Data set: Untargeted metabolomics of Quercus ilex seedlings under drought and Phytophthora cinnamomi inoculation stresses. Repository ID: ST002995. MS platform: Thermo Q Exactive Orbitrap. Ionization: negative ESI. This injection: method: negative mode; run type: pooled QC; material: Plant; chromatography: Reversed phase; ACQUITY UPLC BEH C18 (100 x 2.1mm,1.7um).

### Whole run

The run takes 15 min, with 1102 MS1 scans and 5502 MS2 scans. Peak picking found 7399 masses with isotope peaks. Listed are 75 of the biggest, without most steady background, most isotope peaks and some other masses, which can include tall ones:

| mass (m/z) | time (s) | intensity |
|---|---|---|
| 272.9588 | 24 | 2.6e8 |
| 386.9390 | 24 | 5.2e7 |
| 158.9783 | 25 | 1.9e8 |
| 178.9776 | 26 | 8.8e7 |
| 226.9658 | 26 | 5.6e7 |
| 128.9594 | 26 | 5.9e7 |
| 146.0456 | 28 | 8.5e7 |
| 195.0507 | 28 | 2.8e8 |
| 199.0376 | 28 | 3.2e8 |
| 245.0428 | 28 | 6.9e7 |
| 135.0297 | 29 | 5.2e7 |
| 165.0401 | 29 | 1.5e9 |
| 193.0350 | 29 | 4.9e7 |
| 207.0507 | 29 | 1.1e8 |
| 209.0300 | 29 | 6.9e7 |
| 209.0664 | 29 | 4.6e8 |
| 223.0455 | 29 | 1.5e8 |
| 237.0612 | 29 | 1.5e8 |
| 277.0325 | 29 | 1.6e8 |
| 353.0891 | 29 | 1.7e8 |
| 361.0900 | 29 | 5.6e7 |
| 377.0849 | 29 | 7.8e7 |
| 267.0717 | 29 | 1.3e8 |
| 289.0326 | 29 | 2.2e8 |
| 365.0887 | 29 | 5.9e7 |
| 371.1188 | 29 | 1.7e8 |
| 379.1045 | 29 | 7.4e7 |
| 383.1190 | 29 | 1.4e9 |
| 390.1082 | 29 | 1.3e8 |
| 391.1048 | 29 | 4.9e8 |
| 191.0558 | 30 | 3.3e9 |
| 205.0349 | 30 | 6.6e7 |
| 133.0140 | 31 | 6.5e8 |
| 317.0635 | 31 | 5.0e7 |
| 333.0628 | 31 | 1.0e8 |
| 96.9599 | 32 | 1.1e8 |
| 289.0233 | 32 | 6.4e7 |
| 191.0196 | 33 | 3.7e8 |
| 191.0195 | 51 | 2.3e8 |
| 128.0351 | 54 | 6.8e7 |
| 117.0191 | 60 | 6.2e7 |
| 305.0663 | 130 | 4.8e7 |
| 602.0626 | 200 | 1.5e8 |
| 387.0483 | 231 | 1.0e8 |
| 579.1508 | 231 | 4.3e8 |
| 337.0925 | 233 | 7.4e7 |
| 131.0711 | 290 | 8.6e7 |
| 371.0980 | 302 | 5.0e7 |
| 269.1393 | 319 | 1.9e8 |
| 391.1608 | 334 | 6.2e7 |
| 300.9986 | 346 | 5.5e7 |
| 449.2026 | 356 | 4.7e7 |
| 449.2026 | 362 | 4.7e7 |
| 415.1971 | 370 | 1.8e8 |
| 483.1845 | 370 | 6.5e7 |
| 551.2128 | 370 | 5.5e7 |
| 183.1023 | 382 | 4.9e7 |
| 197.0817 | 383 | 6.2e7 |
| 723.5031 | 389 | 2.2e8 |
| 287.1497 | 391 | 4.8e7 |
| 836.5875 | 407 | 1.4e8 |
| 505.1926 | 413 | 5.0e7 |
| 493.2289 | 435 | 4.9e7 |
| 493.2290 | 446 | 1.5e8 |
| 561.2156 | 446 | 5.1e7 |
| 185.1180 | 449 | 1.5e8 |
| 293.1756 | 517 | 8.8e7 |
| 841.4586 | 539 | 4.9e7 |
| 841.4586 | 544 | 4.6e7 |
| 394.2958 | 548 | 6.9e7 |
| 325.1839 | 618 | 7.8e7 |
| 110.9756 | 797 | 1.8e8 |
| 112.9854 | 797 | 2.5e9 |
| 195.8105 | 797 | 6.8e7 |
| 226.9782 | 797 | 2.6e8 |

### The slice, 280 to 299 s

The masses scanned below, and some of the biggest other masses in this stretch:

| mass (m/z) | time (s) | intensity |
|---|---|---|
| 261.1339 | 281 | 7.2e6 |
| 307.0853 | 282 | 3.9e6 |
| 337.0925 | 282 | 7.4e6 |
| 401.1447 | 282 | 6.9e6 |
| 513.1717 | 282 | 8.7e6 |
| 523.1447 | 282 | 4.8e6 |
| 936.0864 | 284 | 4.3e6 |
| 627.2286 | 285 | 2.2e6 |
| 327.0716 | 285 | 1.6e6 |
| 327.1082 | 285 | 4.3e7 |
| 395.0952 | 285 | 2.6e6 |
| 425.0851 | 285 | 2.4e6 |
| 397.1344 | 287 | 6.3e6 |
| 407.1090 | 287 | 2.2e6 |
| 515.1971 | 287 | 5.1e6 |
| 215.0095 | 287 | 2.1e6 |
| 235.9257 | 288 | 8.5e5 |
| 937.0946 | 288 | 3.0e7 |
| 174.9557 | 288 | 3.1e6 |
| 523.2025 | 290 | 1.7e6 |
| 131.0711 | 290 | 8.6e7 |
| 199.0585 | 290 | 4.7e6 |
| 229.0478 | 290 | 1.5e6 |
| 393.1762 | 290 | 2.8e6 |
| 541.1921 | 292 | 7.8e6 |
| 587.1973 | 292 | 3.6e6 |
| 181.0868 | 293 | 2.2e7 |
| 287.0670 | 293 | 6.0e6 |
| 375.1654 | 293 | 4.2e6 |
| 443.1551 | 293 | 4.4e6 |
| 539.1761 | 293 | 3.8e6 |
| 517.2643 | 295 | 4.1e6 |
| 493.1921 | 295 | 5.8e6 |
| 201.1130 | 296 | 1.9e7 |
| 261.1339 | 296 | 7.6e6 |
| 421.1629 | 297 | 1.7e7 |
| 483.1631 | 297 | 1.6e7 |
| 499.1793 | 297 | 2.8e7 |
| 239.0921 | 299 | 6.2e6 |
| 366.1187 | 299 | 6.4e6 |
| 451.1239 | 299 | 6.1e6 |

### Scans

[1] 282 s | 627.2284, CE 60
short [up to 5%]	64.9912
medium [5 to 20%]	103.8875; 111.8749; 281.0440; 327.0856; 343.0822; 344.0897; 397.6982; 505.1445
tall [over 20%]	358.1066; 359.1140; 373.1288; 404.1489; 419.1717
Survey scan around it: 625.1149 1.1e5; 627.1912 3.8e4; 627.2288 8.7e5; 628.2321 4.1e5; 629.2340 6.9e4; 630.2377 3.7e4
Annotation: Ion formula C29H39O15-; adduct and structure open.
Assigned peaks: 343.0822: C18H15O7-; 344.0897: C18H16O7-•; 358.1066: C19H18O7-•; 359.1140: C19H19O7-; 373.1288: C20H21O7-; 419.1717: C22H27O8-

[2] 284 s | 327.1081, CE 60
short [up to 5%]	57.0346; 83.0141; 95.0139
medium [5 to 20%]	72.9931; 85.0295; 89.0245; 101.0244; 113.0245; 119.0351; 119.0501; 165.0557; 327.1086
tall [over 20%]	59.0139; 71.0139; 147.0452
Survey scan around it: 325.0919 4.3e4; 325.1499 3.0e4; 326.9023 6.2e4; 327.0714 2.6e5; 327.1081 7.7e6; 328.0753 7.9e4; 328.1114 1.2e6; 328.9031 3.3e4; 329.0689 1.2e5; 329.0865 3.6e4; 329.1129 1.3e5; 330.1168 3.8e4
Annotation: Ion formula C15H19O8-; adduct and structure open.
Assigned peaks: 59.0139: C2H3O2-; 71.0139: C3H3O2-; 72.9931: C2HO3-; 85.0295: C4H5O2-; 89.0245: C3H5O3-; 101.0244: C4H5O3-; 113.0245: C5H5O3-; 119.0351: C4H7O4-; 119.0501: C8H7O-; 147.0452: C9H7O2-; 165.0557: C9H9O3-; 327.1086: precursor

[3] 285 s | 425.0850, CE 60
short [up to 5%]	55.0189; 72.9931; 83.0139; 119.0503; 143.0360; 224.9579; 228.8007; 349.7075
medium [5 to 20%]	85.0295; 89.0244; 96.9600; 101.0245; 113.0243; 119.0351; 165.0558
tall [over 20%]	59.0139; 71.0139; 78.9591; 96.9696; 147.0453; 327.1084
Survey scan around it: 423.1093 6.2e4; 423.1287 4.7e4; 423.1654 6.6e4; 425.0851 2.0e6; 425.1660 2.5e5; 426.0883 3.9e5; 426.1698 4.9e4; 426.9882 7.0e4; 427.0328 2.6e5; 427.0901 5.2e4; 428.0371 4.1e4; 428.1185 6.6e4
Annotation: Formula C15H23O12P ([M-H]-), rings plus double bonds: 5. No structure assigned.
Assigned peaks: 59.0139: C2H3O2-; 71.0139: C3H3O2-; 78.9591: O3P-; 85.0295: C4H5O2-; 89.0244: C3H5O3-; 96.9696: H2O4P-; 101.0245: C4H5O3-; 113.0243: C5H5O3-; 119.0351: C4H7O4-; 147.0453: C9H7O2-; 165.0558: C9H9O3-; 327.1084: C15H19O8- loss of H3PO4

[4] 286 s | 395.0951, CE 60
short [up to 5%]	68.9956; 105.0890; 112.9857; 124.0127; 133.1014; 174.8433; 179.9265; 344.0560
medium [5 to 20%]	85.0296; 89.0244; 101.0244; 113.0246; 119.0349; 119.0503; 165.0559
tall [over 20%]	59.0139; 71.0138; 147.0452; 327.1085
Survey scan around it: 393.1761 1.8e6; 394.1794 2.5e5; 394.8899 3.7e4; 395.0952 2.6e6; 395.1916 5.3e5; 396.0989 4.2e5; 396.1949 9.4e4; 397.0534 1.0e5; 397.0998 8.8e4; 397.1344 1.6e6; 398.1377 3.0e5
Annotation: Likely formula C15H20O8 ([M-H+HCOONa]-, ion C16H20NaO10-). This ion alone may not settle the call.
Assigned peaks: 59.0139: C2H3O2-; 71.0138: C3H3O2-; 85.0296: C4H5O2-; 89.0244: C3H5O3-; 101.0244: C4H5O3-; 113.0246: C5H5O3-; 119.0349: C4H7O4-; 119.0503: C8H7O-; 147.0452: C9H7O2-; 165.0559: C9H9O3-; 327.1085: C15H19O8- loss of CHNaO2

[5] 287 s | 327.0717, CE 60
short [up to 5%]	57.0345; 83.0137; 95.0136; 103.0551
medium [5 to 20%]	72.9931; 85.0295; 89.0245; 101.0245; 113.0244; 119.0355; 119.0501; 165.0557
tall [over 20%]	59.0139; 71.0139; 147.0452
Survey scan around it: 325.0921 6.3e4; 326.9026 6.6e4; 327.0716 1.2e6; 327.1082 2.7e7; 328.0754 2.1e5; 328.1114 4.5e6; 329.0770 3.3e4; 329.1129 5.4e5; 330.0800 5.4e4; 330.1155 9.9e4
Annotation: Likely formula C14H16O9 ([M-H]-, ion C14H15O9-).
Assigned peaks: 59.0139: C2H3O2-; 71.0139: C3H3O2-; 72.9931: C2HO3-; 85.0295: C4H5O2-; 89.0245: C3H5O3-; 101.0245: C4H5O3-; 113.0244: C5H5O3-; 119.0355: C4H7O4-; 119.0501: C8H7O-; 147.0452: C9H7O2-; 165.0557: C9H9O3-

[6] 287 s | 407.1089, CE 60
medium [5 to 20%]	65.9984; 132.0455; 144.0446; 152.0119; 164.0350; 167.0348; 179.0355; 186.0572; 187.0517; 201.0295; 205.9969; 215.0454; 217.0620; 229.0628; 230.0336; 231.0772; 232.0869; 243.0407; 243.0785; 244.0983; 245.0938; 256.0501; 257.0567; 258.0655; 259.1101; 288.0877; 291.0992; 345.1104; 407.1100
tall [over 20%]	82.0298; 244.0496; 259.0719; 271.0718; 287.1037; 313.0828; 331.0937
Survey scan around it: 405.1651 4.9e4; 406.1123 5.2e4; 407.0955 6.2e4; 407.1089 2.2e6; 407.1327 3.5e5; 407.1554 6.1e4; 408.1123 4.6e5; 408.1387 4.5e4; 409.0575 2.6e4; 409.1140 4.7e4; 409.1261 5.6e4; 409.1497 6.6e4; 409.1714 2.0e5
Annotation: Likely formula C18H20N2O9 ([M-H]-, ion C18H19N2O9-).
Assigned peaks: 65.9984: C3NO-; 82.0298: C4H4NO-; 132.0455: C8H6NO-; 144.0446: C9H6NO-; 152.0119: C7H4O4-•; 164.0350: C8H6NO3-; 167.0348: C8H7O4-; 179.0355: C9H7O4-; 187.0517: C10H7N2O2-; 215.0454: C11H7N2O3-; 217.0620: C11H9N2O3-; 229.0628: C12H9N2O3-; 231.0772: C12H11N2O3-; 243.0407: C12H7N2O4-; 243.0785: C13H11N2O3-; 244.0496: C12H8N2O4-•; 244.0983: C14H14NO3-; 245.0938: C13H13N2O3-; 257.0567: C13H9N2O4-; 259.0719: C13H11N2O4-; 271.0718: C14H11N2O4-; 287.1037: C15H15N2O4-; 288.0877: C15H14NO5-; 291.0992: C14H15N2O5-; 313.0828: C16H13N2O5- loss of C2H6O4; 331.0937: C16H15N2O6- loss of C2H4O3; 407.1100: precursor

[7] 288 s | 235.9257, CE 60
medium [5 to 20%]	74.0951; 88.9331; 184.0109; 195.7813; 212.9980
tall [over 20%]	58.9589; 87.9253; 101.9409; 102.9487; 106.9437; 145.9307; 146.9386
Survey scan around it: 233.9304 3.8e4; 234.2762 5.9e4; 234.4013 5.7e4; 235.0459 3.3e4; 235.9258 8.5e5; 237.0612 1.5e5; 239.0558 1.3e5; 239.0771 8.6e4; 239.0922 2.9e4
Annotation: Reads as inorganic or metal-containing ion.

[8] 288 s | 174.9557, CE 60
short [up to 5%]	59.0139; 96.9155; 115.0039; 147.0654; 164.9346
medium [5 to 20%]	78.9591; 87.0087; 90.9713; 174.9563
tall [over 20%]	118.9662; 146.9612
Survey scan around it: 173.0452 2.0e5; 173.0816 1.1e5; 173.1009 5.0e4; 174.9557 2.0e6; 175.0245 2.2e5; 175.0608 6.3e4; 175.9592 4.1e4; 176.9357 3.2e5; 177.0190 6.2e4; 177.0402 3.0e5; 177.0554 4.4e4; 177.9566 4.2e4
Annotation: Reads as calcium adduct ion (CaC3H3O6-).

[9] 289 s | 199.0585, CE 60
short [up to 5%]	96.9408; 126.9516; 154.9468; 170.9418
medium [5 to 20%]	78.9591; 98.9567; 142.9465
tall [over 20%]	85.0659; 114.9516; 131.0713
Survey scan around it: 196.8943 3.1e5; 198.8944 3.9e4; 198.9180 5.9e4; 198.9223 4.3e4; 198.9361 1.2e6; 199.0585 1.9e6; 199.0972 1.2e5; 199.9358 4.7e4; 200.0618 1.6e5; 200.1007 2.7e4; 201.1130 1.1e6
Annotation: [M-H+HCOONa]- of C6H12O3; best candidate, uncertain: 2-Hydroxy-4-methylpentanoic acid, CC(C)CC(O)C(=O)O. This ion alone may not settle the call.
Assigned peaks: 85.0659: C5H9O-; 131.0713: C6H11O3- loss of CHNaO2

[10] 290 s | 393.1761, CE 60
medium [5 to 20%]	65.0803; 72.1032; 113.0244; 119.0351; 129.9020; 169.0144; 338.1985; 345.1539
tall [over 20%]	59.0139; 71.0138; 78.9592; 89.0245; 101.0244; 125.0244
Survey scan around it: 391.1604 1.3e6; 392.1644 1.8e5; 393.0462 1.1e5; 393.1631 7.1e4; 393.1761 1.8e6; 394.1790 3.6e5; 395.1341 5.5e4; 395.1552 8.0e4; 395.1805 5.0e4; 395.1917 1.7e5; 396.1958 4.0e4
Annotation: Ion formula C17H29O10-; adduct and structure open.
Assigned peaks: 59.0139: C2H3O2-; 71.0138: C3H3O2-; 89.0245: C3H5O3-; 101.0244: C4H5O3-; 113.0244: C5H5O3-; 119.0351: C4H7O4-; 125.0244: C6H5O3-; 169.0144: C7H5O5-

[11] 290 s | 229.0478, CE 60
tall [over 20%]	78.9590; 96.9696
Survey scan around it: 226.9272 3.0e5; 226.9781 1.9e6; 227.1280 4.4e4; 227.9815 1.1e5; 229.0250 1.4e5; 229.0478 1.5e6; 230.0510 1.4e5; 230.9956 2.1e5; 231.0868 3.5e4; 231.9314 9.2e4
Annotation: Tentative composition C6H14O7P-.
Assigned peaks: 78.9590: O3P-; 96.9696: H2O4P-

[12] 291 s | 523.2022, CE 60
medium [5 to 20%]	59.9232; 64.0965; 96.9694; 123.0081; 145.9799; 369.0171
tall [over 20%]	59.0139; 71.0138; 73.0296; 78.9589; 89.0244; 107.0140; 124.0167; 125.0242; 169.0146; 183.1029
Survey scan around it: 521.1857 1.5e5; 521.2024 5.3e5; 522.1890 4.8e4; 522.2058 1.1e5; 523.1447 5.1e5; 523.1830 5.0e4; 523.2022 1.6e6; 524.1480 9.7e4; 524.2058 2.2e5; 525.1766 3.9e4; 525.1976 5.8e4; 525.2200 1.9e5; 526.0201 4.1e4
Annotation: Likely formula C21H34O12 ([M+HCOO]-, ion C22H35O14-).
Assigned peaks: 59.0139: C2H3O2-; 71.0138: C3H3O2-; 73.0296: C3H5O2-; 89.0244: C3H5O3-; 124.0167: C6H4O3-•; 125.0242: C6H5O3-; 169.0146: C7H5O5-; 183.1029: C10H15O3-
Ranked candidates for C21H34O12 [M+HCOO]-: CC(C)(O)C1CC=C(C(=O)OC2OC(COC3OCC(O)C(O)C3O)C(O)C(O)C2O)CC1 (10%); C=CC(C)(O)CCC=C(C)C(=O)OC1OC(COC2OCC(O)C(O)C2O)C(O)C(O)C1O (in silico) (3%); other (87%)

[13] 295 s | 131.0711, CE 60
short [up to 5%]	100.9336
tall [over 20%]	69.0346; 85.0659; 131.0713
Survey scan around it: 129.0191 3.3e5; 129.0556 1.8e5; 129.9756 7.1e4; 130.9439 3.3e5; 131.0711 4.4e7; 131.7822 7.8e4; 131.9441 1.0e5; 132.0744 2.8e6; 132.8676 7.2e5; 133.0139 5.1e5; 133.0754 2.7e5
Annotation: Appears at about the same time as scan 9, and together they fit one molecule, C6H12O3, as [M-H+HCOONa]- there and [M-H]- here. So this ion is probably C6H11O3-.
Assigned peaks: 69.0346: C4H5O- loss of C2H6O2; 85.0659: C5H9O- loss of CH2O2; 131.0713: precursor

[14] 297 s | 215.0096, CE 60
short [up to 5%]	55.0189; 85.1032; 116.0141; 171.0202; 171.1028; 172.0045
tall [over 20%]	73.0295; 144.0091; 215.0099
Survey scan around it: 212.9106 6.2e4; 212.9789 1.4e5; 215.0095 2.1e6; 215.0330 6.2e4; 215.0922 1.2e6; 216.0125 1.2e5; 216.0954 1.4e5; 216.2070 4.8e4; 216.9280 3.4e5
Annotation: Likely formula C10H4N2O4 ([M-H]-, ion C10H3N2O4-).
Ranked candidates for C10H4N2O4 [M-H]-: pyrrolo[3,4-f]isoindole-1,3,5,7-tetrone, O=c1[nH]c(=O)c2cc3c(=O)[nH]c(=O)c3cc12 (46%); pyrrolo[3,4-e]isoindole-1,3,6,8-tetrone, O=c1[nH]c(=O)c2c1ccc1c(=O)[nH]c(=O)c12 (6%); 3,5-diiminofuro[3,4-f][2]benzofuran-1,7-dione, N=c1oc(=O)c2cc3c(=O)oc(=N)c3cc12 (4%); pyrrolo[2,3-h][1,2]benzoxazine-3,4,5-trione, O=C1C=C2N=CC=C2c2o[nH]c(=O)c(=O)c21 (3%); 5,7-diiminofuro[3,4-f][2]benzofuran-1,3-dione, N=c1oc(=N)c2cc3c(=O)oc(=O)c3cc12 (3%); other (38%)

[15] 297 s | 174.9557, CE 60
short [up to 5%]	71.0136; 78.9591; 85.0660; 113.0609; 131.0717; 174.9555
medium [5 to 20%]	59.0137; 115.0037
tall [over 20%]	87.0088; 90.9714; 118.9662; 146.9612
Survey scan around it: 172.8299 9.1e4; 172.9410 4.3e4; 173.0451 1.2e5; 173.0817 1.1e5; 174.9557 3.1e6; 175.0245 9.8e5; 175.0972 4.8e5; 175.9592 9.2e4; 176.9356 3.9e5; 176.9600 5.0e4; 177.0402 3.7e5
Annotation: Reads as calcium adduct ion (CaC3H3O6-).

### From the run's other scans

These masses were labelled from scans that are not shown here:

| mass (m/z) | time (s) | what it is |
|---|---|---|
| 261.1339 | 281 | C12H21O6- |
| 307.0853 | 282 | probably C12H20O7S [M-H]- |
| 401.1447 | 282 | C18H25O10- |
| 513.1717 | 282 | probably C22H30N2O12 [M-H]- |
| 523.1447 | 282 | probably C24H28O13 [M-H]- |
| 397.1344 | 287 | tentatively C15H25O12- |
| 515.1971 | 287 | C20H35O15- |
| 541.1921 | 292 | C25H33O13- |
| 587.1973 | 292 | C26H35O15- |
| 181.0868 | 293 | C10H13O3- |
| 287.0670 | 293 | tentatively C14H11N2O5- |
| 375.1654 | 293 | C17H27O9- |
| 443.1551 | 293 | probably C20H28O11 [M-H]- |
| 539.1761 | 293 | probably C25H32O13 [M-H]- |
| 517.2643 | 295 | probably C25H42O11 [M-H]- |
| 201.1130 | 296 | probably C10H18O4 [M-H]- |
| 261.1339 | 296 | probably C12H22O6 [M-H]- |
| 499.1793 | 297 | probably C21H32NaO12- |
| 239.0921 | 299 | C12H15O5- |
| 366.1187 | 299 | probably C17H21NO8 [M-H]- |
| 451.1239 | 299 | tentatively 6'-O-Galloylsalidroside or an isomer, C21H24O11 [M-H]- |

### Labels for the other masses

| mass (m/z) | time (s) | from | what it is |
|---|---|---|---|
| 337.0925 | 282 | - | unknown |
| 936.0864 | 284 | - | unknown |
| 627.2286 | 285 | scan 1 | C29H39O15- |
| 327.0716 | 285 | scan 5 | probably C14H16O9 [M-H]- |
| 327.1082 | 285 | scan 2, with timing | probably [M-H]- of the molecule that gives 395.0952 (C15H20O8) |
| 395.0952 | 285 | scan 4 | probably C15H20O8 [M-H+HCOONa]- |
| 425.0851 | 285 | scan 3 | probably C15H23O12P [M-H]- |
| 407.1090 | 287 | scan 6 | probably C18H20N2O9 [M-H]- |
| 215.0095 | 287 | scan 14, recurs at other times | probably C10H4N2O4 [M-H]- (perhaps background, or a peak's tail) |
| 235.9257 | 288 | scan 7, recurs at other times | probably an inorganic or metal-containing ion (perhaps background, or a peak's tail) |
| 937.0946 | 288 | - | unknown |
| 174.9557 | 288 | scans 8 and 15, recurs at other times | probably a calcium adduct ion (perhaps background, or a peak's tail) |
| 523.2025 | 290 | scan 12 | probably C21H34O12 [M+HCOO]- |
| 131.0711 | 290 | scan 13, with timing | probably [M-H]- of the molecule that gives 199.0585 (tentatively 2-Hydroxy-4-methylpentanoic acid) |
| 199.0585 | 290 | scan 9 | tentatively 2-Hydroxy-4-methylpentanoic acid, C6H12O3 [M-H+HCOONa]- |
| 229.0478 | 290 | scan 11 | tentatively C6H14O7P- |
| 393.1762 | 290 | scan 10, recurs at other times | C17H29O10- (perhaps background, or a peak's tail) |
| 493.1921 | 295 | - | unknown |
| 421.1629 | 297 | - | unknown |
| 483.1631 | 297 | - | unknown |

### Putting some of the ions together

- At 285 s, 2 masses probably come from one molecule, C15H20O8: 395.0952 [M-H+HCOONa]- and 327.1082 [M-H]-.
- At 290 s, 2 masses probably come from one molecule, tentatively 2-Hydroxy-4-methylpentanoic acid (C6H12O3): 199.0585 [M-H+HCOONa]- and 131.0711 [M-H]-.